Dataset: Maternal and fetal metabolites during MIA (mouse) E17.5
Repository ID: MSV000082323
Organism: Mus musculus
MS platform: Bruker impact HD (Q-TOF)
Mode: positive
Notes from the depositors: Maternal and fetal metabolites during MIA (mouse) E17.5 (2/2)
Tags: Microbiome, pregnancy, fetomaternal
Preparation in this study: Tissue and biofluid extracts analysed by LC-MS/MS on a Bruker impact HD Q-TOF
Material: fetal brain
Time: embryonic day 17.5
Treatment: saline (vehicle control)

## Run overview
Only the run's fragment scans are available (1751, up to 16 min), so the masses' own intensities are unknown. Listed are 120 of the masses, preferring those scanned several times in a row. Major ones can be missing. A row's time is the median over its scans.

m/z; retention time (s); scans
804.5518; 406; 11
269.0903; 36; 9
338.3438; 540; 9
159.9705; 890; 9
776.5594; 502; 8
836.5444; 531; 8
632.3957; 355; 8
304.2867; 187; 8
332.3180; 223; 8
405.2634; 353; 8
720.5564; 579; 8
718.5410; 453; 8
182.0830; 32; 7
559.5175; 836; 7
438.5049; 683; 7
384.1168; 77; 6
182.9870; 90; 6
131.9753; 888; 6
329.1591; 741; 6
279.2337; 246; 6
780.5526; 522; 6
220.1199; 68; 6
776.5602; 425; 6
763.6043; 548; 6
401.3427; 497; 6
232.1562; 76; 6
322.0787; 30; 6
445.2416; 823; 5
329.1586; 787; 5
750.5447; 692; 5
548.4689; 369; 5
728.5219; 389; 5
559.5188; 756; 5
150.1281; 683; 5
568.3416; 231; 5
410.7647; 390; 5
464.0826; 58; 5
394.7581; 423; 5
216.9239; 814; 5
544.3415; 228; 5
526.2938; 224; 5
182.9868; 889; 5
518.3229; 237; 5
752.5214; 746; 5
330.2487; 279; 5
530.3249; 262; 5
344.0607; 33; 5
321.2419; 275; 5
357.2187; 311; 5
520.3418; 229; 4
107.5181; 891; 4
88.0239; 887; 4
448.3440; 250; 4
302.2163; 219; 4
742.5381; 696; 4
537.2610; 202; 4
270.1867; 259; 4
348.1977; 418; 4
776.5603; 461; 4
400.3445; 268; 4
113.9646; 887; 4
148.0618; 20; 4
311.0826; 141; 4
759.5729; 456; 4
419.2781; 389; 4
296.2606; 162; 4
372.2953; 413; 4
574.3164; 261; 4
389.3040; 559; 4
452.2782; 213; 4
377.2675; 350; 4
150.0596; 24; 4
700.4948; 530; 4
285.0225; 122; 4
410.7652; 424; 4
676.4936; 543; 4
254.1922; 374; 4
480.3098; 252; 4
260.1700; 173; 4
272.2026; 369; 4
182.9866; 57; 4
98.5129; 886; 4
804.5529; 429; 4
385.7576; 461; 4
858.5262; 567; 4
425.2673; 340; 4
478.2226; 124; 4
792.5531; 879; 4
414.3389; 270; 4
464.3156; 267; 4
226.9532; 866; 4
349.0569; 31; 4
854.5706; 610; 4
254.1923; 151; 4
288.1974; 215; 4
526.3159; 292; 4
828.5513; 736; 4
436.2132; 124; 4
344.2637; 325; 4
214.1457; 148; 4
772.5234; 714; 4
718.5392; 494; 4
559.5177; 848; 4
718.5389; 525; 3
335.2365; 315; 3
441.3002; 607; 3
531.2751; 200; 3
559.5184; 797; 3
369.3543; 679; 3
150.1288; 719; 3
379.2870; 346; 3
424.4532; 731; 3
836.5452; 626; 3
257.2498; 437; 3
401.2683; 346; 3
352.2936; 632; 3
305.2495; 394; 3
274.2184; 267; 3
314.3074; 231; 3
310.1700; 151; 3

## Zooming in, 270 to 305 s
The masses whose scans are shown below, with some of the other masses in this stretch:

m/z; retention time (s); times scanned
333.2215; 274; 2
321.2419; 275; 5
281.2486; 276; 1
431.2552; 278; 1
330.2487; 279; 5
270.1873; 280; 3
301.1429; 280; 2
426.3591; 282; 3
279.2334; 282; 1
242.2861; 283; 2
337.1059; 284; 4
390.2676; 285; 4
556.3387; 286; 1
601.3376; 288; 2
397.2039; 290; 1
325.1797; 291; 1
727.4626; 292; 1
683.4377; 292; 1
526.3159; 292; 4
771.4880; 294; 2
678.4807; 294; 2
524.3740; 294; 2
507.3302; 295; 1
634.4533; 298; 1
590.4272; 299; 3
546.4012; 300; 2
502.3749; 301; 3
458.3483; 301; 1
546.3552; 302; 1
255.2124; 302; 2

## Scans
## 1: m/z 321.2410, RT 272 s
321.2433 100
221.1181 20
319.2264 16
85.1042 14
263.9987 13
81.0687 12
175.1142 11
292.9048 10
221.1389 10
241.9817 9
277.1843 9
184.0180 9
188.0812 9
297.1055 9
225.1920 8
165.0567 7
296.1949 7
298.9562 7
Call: Formula: undetermined. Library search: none.

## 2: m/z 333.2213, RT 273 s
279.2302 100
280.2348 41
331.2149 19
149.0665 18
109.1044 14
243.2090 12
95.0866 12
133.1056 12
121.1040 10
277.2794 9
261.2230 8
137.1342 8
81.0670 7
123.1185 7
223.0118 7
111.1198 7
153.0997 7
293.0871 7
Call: Fragments with one fitting formula: 137.1342 C10H17+, 123.1185 C9H15+, 95.0866 C7H11+. Formula: undetermined. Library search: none.

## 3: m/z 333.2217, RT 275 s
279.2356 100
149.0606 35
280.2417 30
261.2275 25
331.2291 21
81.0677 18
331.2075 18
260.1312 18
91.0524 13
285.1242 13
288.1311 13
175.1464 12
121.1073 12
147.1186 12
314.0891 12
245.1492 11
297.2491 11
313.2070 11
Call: Fragments with one fitting formula: 147.1186 C11H15+. Formula: undetermined. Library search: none.

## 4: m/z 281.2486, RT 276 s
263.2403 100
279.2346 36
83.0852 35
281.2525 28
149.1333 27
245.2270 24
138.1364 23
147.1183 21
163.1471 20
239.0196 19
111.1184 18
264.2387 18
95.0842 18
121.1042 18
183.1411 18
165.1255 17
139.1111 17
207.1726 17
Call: A weak lead: FA 18:2, C18H32O2, [M+H]+.

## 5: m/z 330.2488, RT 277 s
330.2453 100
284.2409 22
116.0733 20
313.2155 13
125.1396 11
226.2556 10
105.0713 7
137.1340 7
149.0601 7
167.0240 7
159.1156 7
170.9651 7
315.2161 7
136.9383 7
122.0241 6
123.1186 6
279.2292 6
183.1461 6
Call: Fragments with one fitting formula: 137.1340 C10H17+, 123.1186 C9H15+, 105.0713 C8H9+. Formula: undetermined. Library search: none.

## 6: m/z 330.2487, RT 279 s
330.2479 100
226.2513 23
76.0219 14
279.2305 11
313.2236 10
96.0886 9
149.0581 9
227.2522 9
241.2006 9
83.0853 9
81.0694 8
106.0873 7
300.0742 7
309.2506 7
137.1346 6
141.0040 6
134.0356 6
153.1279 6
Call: Best ion formula, uncertain: C18H36NO2S+. A better scan would help confirm this.

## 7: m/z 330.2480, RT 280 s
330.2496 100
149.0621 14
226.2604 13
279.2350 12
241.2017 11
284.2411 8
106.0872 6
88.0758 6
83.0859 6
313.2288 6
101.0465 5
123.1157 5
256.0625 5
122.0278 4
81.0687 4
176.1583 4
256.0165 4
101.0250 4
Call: Ion formula C18H36NO2S+; adduct and structure open. A better scan would help confirm this.

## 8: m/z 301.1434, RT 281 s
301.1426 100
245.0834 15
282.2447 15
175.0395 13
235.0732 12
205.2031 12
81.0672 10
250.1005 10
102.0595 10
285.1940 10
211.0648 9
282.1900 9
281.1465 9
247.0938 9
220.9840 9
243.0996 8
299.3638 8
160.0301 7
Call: Best ion formula, uncertain: C16H22NaO4+. Another ion of the same compound would help confirm this.

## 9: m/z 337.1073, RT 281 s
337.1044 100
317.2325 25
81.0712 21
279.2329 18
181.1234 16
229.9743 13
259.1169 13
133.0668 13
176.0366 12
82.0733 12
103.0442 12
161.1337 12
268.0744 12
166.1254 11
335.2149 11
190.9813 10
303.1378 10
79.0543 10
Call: Fragments with one fitting formula: 81.0712 C6H9+, 79.0543 C6H7+. Formula: undetermined. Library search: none.

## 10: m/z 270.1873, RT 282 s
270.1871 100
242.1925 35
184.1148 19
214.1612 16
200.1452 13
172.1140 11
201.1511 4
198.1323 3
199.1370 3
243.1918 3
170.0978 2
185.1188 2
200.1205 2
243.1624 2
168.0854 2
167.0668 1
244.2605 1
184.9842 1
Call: Likely formula C18H23NO ([M+H]+, ion C18H24NO+).
Peak assignments:
170.0978 = C12H12N+
172.1140 = C12H14N+
200.1452 = C14H18N+
214.1612 = C15H20N+
242.1925 = C17H24N+
270.1871 = C18H24NO+ (precursor)

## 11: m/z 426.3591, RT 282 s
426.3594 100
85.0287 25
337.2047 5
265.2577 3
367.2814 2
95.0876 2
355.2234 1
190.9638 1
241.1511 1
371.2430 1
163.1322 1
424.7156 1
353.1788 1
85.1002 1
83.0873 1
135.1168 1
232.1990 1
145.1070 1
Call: Ion formula C25H48NO4+; adduct and structure open. Likely class: Fatty Acyls.
Peak assignments:
85.0287 = C4H5O2+
426.3594 = C25H48NO4+ (precursor)

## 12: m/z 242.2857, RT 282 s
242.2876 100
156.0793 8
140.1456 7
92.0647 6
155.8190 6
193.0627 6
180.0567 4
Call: Best ion formula, uncertain: C16H36N+.

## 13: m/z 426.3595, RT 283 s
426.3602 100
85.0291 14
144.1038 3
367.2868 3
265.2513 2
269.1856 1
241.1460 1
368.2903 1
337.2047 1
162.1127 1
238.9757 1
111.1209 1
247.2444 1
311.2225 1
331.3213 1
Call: Fragments are those of a acylcarnitine. Mass fits CAR 18:1, C25H47NO4, as [M+H]+.
Peak assignments:
85.0291 = C4H5O2+
144.1038 = C7H14NO2+
162.1127 = C7H16NO3+
241.1460 = C13H21O4+
367.2868 = C22H39O4+
426.3602 = C25H48NO4+ (precursor)

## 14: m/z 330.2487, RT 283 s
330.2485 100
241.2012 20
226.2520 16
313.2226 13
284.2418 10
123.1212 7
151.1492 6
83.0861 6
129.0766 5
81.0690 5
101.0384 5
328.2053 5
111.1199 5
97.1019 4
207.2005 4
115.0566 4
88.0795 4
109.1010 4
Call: Best ion formula, uncertain: C18H36NO2S+. A better scan would help confirm this.

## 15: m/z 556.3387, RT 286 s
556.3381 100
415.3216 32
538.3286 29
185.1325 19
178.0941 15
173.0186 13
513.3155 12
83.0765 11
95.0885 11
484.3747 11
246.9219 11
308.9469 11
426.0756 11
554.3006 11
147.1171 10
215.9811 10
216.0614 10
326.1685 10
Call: LPE 24:5, C29H50NO7P, [M+H]+; lysophosphatidylethanolamine by its class-specific fragments. The chain is known only by its carbons and double bonds.
Peak assignments:
147.1171 = C11H15+
326.1685 = C17H27O4P+•
415.3216 = C27H43O3+
556.3381 = C29H51NO7P+ (precursor)

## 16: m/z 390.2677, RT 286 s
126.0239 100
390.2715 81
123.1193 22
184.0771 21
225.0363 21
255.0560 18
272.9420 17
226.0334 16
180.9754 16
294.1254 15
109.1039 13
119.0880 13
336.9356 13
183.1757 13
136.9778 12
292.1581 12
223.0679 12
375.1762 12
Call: Best ion formula, uncertain: C20H40NO4S+. Much of the strong signal is not assigned to this ion.

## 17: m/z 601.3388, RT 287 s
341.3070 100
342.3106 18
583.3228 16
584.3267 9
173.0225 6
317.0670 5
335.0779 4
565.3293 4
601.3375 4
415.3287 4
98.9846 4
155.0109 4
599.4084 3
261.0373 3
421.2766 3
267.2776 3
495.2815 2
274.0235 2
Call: [M+H]+ of LPI 18:0, C27H53O12P.
Peak assignments:
98.9846 = H4O4P+
173.0225 = C3H10O6P+
335.0779 = C9H20O11P+
341.3070 = C21H41O3+
601.3375 = C27H54O12P+ (precursor)

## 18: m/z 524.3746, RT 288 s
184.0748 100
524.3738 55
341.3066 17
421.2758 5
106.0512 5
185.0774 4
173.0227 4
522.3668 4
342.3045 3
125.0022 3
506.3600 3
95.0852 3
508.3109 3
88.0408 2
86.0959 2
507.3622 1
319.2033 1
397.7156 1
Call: Ion formula C26H55NO7P+; adduct and structure open. Likely class: Glycerophospholipids.
Peak assignments:
106.0512 = C3H8NO3+
184.0748 = C5H15NO4P+
341.3066 = C21H41O3+
421.2758 = C21H42O6P+
524.3738 = C26H55NO7P+ (precursor)

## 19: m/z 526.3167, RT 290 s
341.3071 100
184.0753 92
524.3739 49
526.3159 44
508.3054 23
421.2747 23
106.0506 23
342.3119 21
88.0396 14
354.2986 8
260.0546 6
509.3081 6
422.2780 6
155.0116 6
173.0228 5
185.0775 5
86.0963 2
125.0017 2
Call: [M+H]+ of LPS 18:0, C24H48NO9P.
Peak assignments:
88.0396 = C3H6NO2+
106.0506 = C3H8NO3+
155.0116 = C3H8O5P+
173.0228 = C3H10O6P+
184.0753 = C5H15NO4P+
260.0546 = C6H15NO8P+
341.3071 = C21H41O3+
421.2747 = C21H42O6P+
508.3054 = C24H47NO8P+
526.3159 = C24H49NO9P+ (precursor)

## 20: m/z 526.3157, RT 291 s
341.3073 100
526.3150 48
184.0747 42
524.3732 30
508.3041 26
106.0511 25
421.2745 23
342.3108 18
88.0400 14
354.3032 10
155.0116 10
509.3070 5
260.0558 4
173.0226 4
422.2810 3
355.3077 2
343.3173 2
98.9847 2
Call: A weak lead: LPS 18:0, C24H48NO9P, [M+H]+.
Peak assignments:
88.0400 = C3H6NO2+
106.0511 = C3H8NO3+
155.0116 = C3H8O5P+
173.0226 = C3H10O6P+
184.0747 = C5H15NO4P+
341.3073 = C21H41O3+
354.3032 = C21H40NO3+
421.2745 = C21H42O6P+
508.3041 = C24H47NO8P+
526.3150 = C24H49NO9P+ (precursor)

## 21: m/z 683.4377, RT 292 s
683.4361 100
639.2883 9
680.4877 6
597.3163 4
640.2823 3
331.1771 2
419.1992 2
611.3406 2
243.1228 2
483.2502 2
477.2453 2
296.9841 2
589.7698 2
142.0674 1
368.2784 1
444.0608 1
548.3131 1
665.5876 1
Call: Best ion formula, uncertain: C35H64NaO11+. Another ion of the same compound would help confirm this.

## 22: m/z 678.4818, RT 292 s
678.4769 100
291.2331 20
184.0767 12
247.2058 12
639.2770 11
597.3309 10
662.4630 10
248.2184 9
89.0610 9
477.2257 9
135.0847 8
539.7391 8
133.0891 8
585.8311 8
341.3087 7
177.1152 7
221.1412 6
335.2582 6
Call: Fragments with one fitting formula: 89.0610 C4H9O2+. Formula: undetermined. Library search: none.

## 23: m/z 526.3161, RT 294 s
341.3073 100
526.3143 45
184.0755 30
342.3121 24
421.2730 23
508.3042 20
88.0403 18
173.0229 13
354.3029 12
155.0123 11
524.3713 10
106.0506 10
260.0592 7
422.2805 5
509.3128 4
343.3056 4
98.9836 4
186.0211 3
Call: Probably LPS 18:0, C24H48NO9P, as [M+H]+.
Peak assignments:
88.0403 = C3H6NO2+
106.0506 = C3H8NO3+
155.0123 = C3H8O5P+
173.0229 = C3H10O6P+
184.0755 = C5H15NO4P+
341.3073 = C21H41O3+
354.3029 = C21H40NO3+
421.2730 = C21H42O6P+
508.3042 = C24H47NO8P+
526.3143 = C24H49NO9P+ (precursor)

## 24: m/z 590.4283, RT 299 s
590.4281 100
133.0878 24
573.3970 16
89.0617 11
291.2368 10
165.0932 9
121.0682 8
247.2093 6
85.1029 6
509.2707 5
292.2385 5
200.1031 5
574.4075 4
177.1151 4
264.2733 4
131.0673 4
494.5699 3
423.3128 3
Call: Likely CCCCCCCCCc1ccc(OCCOCCOCCOCCOCCOCCOCCOCCO)cc1 (C31H56O9, [M+NH4]+).

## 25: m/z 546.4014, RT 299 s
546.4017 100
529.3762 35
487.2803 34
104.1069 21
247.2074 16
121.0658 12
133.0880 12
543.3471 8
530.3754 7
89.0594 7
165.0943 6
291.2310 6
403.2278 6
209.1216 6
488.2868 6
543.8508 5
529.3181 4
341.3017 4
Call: Best ion formula, uncertain: C29H56NO8+. A better scan would help confirm this.
Peak assignments:
121.0658 = C8H9O+
209.1216 = C15H15N+•
247.2074 = C17H27O+
529.3762 = C29H53O8+
530.3754 = C28H52NO8+
546.4017 = C29H56NO8+ (precursor)

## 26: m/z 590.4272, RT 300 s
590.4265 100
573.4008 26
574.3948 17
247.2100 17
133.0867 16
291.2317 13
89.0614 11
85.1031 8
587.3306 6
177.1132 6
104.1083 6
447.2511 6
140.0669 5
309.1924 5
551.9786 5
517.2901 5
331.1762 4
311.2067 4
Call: Losses from the precursor: NH3 to 573.4008. Fragments with one fitting formula: 104.1083 C5H14NO+. Formula: undetermined. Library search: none.

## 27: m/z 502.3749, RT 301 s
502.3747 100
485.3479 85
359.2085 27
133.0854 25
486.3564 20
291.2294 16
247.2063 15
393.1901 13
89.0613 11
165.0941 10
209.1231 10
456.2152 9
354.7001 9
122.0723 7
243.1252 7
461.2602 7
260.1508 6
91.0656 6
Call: Best ion formula, uncertain: C27H52NO7+.

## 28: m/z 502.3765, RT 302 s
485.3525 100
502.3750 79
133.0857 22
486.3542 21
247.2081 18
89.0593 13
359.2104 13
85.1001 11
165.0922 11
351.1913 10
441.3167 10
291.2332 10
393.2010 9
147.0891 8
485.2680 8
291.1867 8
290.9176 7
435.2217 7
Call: Best ion formula, uncertain: C27H52NO7+.
Peak assignments:
165.0922 = C10H13O2+
247.2081 = C17H27O+
359.2104 = C18H31O7+
485.3525 = C27H49O7+
502.3750 = C27H52NO7+ (precursor)
Candidates for C27H48O7 [M+NH4]+, with the chance of each:
CCCCCCCCCc1ccc(OCCOCCOCCOCCOCCOCCO)cc1 (0.22)
CCCCCCCCCc1ccccc1OCCOCCOCCOCCOCCOCCO (0.08)
other (0.70)

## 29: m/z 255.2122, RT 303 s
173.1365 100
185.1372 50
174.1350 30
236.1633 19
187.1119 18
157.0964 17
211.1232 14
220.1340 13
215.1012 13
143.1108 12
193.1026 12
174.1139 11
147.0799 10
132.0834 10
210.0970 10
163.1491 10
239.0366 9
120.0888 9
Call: Best ion formula, uncertain: C19H27+. A better scan would help confirm this. Much of the strong signal is not assigned to this ion.

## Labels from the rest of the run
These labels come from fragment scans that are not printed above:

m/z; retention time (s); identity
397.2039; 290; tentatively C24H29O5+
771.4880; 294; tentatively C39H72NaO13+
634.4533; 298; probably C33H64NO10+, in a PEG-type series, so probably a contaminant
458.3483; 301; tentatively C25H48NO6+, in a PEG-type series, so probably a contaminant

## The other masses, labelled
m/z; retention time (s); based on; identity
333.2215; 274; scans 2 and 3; no label
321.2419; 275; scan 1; no label
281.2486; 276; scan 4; tentatively FA 18:2, C18H32O2 [M+H]+
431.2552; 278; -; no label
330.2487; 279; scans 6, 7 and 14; tentatively C18H36NO2S+
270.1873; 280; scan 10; probably C18H23NO [M+H]+
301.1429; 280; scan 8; tentatively C16H22NaO4+
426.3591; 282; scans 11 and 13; CAR 18:1, C25H47NO4 [M+H]+
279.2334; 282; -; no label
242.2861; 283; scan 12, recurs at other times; tentatively C16H36N+ (perhaps background, or a peak's tail)
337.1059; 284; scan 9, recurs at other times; no label (perhaps background, or a peak's tail)
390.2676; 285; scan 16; tentatively C20H40NO4S+ (the spectrum may be mixed)
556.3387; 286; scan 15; LPE 24:5, C29H50NO7P [M+H]+
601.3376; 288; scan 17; LPI 18:0, C27H53O12P [M+H]+
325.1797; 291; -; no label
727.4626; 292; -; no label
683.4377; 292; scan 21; tentatively C35H64NaO11+
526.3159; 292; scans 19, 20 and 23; LPS 18:0, C24H48NO9P [M+H]+
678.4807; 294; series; likely a PEG-type polymer or detergent, in a series 44.026 Da apart in neutral mass
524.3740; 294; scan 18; C26H55NO7P+
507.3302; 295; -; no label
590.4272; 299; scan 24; likely CCCCCCCCCc1ccc(OCCOCCOCCOCCOCCOCCOCCOCCO)cc1, C31H56O9 [M+NH4]+, usually a lab contaminant
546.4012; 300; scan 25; tentatively C29H56NO8+, in a PEG-type series, so probably a contaminant
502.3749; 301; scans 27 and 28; tentatively C27H52NO7+, in a PEG-type series, so probably a contaminant
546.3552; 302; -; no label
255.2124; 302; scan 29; tentatively C19H27+ (the spectrum may be mixed)